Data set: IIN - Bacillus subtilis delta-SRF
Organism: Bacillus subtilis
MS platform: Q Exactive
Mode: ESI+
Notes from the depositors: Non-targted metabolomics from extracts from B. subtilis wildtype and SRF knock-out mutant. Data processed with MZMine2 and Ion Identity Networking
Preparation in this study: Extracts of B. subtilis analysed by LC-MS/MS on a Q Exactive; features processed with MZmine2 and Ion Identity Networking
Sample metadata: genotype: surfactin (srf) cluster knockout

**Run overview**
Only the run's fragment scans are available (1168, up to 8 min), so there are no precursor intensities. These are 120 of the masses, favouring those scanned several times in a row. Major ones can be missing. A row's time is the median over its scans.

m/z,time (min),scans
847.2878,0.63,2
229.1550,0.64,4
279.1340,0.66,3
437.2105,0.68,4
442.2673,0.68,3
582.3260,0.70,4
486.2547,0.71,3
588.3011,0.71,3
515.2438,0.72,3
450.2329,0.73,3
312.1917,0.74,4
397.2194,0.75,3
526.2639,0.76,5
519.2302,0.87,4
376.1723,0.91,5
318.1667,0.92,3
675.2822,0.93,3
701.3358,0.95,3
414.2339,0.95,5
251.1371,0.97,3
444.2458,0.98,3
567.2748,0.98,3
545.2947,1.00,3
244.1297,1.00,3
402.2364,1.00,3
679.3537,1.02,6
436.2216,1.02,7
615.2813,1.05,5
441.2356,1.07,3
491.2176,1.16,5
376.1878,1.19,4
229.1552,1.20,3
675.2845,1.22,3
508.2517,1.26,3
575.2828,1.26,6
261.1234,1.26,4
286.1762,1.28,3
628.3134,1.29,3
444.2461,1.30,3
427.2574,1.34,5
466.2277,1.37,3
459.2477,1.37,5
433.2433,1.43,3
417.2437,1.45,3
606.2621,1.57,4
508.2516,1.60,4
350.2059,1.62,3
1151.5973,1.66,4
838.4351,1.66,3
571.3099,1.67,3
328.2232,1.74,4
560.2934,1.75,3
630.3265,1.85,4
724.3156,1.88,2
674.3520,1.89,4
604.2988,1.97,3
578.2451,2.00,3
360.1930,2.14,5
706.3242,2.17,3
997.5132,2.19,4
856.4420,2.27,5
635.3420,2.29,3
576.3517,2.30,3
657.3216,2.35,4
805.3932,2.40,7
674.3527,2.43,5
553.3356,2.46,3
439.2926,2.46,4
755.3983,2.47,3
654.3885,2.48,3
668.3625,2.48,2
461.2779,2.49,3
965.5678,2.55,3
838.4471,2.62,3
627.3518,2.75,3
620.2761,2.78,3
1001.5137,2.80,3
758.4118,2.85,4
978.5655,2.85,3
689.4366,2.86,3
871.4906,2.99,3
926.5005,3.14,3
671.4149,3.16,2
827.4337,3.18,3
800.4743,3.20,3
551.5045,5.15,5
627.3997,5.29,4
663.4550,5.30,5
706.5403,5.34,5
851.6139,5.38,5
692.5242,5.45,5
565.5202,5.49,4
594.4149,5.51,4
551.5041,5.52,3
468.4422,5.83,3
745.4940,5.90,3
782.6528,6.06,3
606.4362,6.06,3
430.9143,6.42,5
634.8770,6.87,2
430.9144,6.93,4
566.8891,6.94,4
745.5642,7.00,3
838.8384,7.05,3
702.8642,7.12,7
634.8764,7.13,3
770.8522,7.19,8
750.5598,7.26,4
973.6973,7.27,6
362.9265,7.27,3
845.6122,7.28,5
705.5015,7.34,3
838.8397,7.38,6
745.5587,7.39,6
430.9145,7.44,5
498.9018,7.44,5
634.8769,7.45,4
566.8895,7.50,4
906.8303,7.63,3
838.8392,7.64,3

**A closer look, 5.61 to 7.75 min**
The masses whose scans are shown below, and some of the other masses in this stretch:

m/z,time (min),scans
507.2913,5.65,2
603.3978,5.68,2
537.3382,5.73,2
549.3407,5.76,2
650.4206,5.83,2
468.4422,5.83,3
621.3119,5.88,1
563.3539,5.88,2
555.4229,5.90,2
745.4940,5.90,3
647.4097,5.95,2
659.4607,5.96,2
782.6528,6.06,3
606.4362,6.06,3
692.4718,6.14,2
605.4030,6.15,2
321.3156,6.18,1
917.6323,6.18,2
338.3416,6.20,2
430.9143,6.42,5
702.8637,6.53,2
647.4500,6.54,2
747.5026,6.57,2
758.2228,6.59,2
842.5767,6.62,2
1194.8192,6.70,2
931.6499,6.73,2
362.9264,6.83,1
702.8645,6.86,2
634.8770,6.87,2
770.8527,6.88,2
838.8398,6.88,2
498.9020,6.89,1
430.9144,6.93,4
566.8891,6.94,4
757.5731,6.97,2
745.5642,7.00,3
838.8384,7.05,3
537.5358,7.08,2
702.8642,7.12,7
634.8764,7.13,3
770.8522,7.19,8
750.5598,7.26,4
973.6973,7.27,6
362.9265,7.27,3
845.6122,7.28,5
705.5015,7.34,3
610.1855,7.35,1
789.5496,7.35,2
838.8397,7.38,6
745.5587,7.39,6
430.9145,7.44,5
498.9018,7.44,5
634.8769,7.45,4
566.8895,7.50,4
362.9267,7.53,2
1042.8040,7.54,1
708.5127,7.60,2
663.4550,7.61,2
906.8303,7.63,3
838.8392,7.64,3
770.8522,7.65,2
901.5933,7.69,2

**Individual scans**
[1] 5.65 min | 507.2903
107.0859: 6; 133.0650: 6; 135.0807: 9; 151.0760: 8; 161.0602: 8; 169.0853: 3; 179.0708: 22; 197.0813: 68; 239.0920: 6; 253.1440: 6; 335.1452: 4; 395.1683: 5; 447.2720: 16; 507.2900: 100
By mass alone: 151.0760 C9H11O2+, 135.0807 C9H11O+, 107.0859 C8H11+. No formula scored well. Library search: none.

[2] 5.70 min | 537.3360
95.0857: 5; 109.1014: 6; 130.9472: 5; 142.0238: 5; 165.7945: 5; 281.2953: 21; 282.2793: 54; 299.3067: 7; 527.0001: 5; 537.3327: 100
By mass alone: 109.1014 C8H13+, 95.0857 C7H11+. No formula scored well. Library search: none.

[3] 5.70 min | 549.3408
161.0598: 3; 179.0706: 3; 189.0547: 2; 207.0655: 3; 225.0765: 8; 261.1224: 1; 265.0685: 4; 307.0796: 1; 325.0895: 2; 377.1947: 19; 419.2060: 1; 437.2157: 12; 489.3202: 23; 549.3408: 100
Losses from the precursor: C2H4O2 to 489.3202. Candidate ion formulas, none certain: C29H50NaO8+ 0.49; C26H54KO9+ 0.09. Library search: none.

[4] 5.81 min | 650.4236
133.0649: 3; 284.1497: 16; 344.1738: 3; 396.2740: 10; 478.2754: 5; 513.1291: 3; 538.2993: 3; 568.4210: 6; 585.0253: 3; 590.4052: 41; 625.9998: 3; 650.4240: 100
C34H61NNaO9+; most likely C34H61NO9 as [M+Na]+. No structure assigned. Confidence 0.81.
Assigned peaks:
  133.0649: C9H9O+
  284.1497: C14H22NO5+
  538.2993: C26H45NNaO9+ (C8H16 lost)
  650.4240: C34H61NNaO9+ (precursor)

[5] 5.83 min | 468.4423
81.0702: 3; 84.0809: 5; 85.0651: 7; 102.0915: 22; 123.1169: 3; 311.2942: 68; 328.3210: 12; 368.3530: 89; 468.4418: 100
Likely CCCCCCCCCCCCCCCCCC(=O)OCCN1C(C)(C)CC(O)CC1(C)C or a close isomer (C29H57NO3, [M+H]+). Confidence 0.71.
Assigned peaks:
  84.0809: C5H10N+
  85.0651: C5H9O+
  102.0915: C5H12NO+
  311.2942: C20H39O2+ (C9H19NO lost)
  328.3210: C20H42NO2+ (C9H16O lost)
  368.3530: C23H46NO2+ (C6H12O lost)
  468.4418: C29H58NO3+ (precursor)

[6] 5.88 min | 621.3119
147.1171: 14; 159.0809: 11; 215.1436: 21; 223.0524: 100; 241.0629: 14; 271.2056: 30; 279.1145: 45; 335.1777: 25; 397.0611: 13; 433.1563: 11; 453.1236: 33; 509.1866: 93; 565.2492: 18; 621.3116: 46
C33H51O7P2+; most likely C33H50O7P2 as [M+H]+. No structure assigned. Confidence 0.96.
Assigned peaks:
  147.1171: C11H15+
  159.0809: C11H11O+
  215.1436: C15H19O+
  223.0524: C11H12O3P+
  241.0629: C11H14O4P+
  271.2056: C19H27O+
  279.1145: C15H20O3P+
  335.1777: C19H28O3P+
  397.0611: C17H19O7P2+
  433.1563: C19H31O7P2+ (C14H20 lost)
  453.1236: C21H27O7P2+ (C12H24 lost)
  509.1866: C25H35O7P2+ (C8H16 lost)
  565.2492: C29H43O7P2+ (C4H8 lost)
  621.3116: C33H51O7P2+ (precursor)

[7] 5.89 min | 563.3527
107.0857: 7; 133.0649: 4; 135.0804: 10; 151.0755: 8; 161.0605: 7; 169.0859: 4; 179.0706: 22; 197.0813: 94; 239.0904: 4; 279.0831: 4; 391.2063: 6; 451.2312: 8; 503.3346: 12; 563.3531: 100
By mass alone: 135.0804 C9H11O+, 107.0857 C8H11+. Candidate ion formulas, none certain: C27H51N2O10+ 0.09. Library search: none.

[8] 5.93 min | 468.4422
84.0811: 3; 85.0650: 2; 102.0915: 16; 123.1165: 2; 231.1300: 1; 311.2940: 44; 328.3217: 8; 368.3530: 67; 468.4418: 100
Likely CCCCCCCCCCCCCCCCCC(=O)OCCN1C(C)(C)CC(O)CC1(C)C or a close isomer (C29H57NO3, [M+H]+). Confidence 0.71.
Assigned peaks:
  84.0811: C5H10N+
  102.0915: C5H12NO+
  311.2940: C20H39O2+ (C9H19NO lost)
  328.3217: C20H42NO2+ (C9H16O lost)
  368.3530: C23H46NO2+ (C6H12O lost)
  468.4418: C29H58NO3+ (precursor)

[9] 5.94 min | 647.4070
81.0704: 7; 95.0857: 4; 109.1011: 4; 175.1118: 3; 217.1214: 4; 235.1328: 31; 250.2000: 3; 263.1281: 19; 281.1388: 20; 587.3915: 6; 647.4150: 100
By mass alone: 109.1011 C8H13+, 95.0857 C7H11+, 81.0704 C6H9+. No formula scored well. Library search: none.

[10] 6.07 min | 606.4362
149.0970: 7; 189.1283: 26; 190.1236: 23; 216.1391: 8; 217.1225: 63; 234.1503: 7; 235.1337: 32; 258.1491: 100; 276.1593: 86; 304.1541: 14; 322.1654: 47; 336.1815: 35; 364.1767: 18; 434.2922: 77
Candidate ion formulas, none certain: C35H60NO7+ 0.42. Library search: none.

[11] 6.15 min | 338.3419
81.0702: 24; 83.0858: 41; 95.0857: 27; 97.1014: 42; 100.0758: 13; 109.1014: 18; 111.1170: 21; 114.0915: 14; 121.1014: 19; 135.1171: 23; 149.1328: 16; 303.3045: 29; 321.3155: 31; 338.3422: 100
C22H44NO+; most likely C22H43NO as [M+H]+. No structure assigned. Confidence 0.97. Class: Fatty Acyls.
Assigned peaks:
  81.0702: C6H9+
  83.0858: C6H11+
  95.0857: C7H11+
  97.1014: C7H13+
  100.0758: C5H10NO+
  109.1014: C8H13+
  111.1170: C8H15+
  114.0915: C6H12NO+
  121.1014: C9H13+
  135.1171: C10H15+
  149.1328: C11H17+
  303.3045: C22H39+ (H2O + NH3 lost)
  321.3155: C22H41O+ (NH3 lost)
  338.3422: C22H44NO+ (precursor)

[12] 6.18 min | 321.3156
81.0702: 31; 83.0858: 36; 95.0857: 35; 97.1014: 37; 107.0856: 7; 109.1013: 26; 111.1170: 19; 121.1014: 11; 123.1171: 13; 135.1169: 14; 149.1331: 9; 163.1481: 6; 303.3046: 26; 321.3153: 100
Elutes with scan 11, and together they fit one molecule, C22H43NO, as [M+H]+ there and [M+H-NH3]+ here. That would make the ion C22H41O+.
Assigned peaks:
  81.0702: C6H9+
  83.0858: C6H11+
  95.0857: C7H11+
  97.1014: C7H13+
  107.0856: C8H11+
  109.1013: C8H13+
  111.1170: C8H15+
  121.1014: C9H13+
  123.1171: C9H15+ (C13H26O lost)
  135.1169: C10H15+ (C12H26O lost)
  149.1331: C11H17+ (C11H24O lost)
  163.1481: C12H19+ (C10H22O lost)
  303.3046: C22H39+ (H2O lost)
  321.3153: C22H41O+ (precursor)

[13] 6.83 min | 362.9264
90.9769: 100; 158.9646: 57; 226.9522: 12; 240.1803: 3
Reads as salt cluster ion. Confidence 0.94.

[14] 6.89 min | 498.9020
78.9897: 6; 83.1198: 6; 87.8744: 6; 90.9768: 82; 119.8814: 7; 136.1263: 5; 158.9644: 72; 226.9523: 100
Reads as salt cluster ion. Confidence 0.96.

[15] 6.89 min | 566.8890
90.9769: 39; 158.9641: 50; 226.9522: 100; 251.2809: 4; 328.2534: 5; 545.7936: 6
Reads as salt cluster ion. Confidence 0.80.

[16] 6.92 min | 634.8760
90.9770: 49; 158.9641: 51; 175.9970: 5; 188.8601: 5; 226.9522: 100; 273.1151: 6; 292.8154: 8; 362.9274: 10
Reads as salt cluster ion. Confidence 0.80.

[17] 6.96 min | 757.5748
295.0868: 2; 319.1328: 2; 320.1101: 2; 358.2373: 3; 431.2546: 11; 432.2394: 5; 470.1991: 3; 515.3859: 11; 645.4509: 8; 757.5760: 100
Candidate ion formulas, none certain: C45H77N2O7+ 0.17. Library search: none.

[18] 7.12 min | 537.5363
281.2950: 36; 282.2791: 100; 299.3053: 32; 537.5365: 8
Likely N-[2-(hexadecanoylamino)ethyl]hexadecanamide, CCCCCCCCCCCCCCCC(=O)NCCNC(=O)CCCCCCCCCCCCCCC or a close isomer (C34H68N2O2, [M+H]+). Confidence 0.73.
Assigned peaks:
  281.2950: C18H37N2+
  282.2791: C18H36NO+
  299.3053: C18H39N2O+
  537.5365: C34H69N2O2+ (precursor)

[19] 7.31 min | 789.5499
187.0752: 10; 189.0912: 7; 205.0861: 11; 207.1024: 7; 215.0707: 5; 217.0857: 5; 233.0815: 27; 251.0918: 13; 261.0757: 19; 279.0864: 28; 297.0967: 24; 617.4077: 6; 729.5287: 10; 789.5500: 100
Tentative composition C44H78NaO10+. Confidence 0.60.
Assigned peaks:
  187.0752: C12H11O2+
  189.0912: C12H13O2+
  205.0861: C12H13O3+
  207.1024: C12H15O3+
  215.0707: C13H11O3+
  217.0857: C13H13O3+
  233.0815: C13H13O4+
  251.0918: C13H15O5+
  261.0757: C14H13O5+
  279.0864: C14H15O6+
  297.0967: C14H17O7+
  729.5287: C42H74NaO8+ (C2H4O2 lost)
  789.5500: C44H78NaO10+ (precursor)

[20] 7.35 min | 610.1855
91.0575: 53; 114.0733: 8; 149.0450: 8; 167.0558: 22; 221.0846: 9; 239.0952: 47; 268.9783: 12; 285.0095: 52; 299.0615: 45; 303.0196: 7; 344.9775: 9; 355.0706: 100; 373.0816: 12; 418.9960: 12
Reads as siloxane background ion. Confidence 0.95.

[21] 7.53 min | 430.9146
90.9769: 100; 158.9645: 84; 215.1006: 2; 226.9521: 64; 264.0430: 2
Reads as salt cluster ion. Confidence 0.84.

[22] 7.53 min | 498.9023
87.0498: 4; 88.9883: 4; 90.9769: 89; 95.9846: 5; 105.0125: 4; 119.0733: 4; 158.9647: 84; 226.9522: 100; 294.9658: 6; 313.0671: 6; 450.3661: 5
Reads as salt cluster ion. Confidence 0.96.

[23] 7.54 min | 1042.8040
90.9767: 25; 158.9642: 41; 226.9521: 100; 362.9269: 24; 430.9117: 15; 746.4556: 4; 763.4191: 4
Reads as salt cluster ion. Confidence 0.90.

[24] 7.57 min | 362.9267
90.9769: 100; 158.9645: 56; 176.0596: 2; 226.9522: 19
Reads as salt cluster ion. Confidence 0.80.

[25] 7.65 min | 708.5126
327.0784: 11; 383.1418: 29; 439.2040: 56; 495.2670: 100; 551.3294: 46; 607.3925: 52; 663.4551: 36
Losses from the precursor: C2H7N to 663.4551. Candidate ion formulas, none certain: C44H71NO4P+ 0.19. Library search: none.

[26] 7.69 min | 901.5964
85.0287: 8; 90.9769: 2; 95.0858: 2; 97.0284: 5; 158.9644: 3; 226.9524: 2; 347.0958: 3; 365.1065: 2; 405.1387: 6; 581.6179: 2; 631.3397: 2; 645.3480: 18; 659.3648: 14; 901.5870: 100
By mass alone: 97.0284 C5H5O2+, 95.0858 C7H11+, 85.0287 C4H5O2+. No formula scored well. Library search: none.

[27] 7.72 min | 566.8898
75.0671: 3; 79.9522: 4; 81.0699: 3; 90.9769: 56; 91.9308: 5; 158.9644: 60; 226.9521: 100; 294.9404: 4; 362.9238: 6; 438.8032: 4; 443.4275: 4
Reads as salt cluster ion. Confidence 0.80.

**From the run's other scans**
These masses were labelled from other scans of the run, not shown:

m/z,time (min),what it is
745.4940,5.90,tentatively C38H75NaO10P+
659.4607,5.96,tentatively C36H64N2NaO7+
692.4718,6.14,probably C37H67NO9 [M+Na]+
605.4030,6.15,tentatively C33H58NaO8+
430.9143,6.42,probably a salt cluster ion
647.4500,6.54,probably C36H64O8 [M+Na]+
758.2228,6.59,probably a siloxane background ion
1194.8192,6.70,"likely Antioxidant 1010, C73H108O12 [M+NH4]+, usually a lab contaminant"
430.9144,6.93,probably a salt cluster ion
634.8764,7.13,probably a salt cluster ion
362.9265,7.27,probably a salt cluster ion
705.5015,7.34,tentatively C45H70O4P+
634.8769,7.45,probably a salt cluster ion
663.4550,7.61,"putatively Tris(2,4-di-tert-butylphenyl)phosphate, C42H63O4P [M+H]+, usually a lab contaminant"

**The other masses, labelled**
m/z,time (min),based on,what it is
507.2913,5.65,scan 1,unlabelled
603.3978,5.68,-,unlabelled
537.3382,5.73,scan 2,unlabelled
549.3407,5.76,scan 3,unlabelled
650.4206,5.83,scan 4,probably C34H61NO9 [M+Na]+
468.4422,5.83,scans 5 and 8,"likely CCCCCCCCCCCCCCCCCC(=O)OCCN1C(C)(C)CC(O)CC1(C)C or an isomer, C29H57NO3 [M+H]+, usually a lab contaminant"
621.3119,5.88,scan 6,probably C33H50O7P2 [M+H]+
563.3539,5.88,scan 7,unlabelled
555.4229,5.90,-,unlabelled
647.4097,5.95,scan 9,unlabelled
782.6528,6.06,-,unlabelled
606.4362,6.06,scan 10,unlabelled
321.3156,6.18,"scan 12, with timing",probably [M+H-NH3]+ of the molecule that gives 338.3416 (C22H43NO)
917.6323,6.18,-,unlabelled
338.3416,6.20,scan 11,probably C22H43NO [M+H]+
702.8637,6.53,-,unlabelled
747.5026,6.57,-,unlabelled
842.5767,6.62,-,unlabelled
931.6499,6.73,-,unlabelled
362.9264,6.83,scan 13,probably a salt cluster ion
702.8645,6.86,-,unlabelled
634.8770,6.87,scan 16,probably a salt cluster ion
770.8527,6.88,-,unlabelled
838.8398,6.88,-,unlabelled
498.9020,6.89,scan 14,probably a salt cluster ion
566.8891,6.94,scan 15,probably a salt cluster ion
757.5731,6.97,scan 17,unlabelled
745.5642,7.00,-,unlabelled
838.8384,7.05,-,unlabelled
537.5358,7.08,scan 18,"likely N-[2-(hexadecanoylamino)ethyl]hexadecanamide or an isomer, C34H68N2O2 [M+H]+, usually a lab contaminant"
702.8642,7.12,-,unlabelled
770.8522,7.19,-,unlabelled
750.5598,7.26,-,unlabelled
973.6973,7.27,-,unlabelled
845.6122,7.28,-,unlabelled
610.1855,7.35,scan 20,probably a siloxane background ion
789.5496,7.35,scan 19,tentatively C44H78NaO10+
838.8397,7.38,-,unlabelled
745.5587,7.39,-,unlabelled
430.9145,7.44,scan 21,probably a salt cluster ion
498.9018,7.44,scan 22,probably a salt cluster ion
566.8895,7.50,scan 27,probably a salt cluster ion
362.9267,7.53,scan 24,probably a salt cluster ion
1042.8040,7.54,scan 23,probably a salt cluster ion
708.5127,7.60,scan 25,unlabelled
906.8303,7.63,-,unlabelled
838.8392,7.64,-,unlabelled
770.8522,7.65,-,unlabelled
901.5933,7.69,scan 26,unlabelled

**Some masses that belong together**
- At 6.20 min, 2 masses probably come from one molecule, C22H43NO: 338.3416 [M+H]+ and 321.3156 [M+H-NH3]+.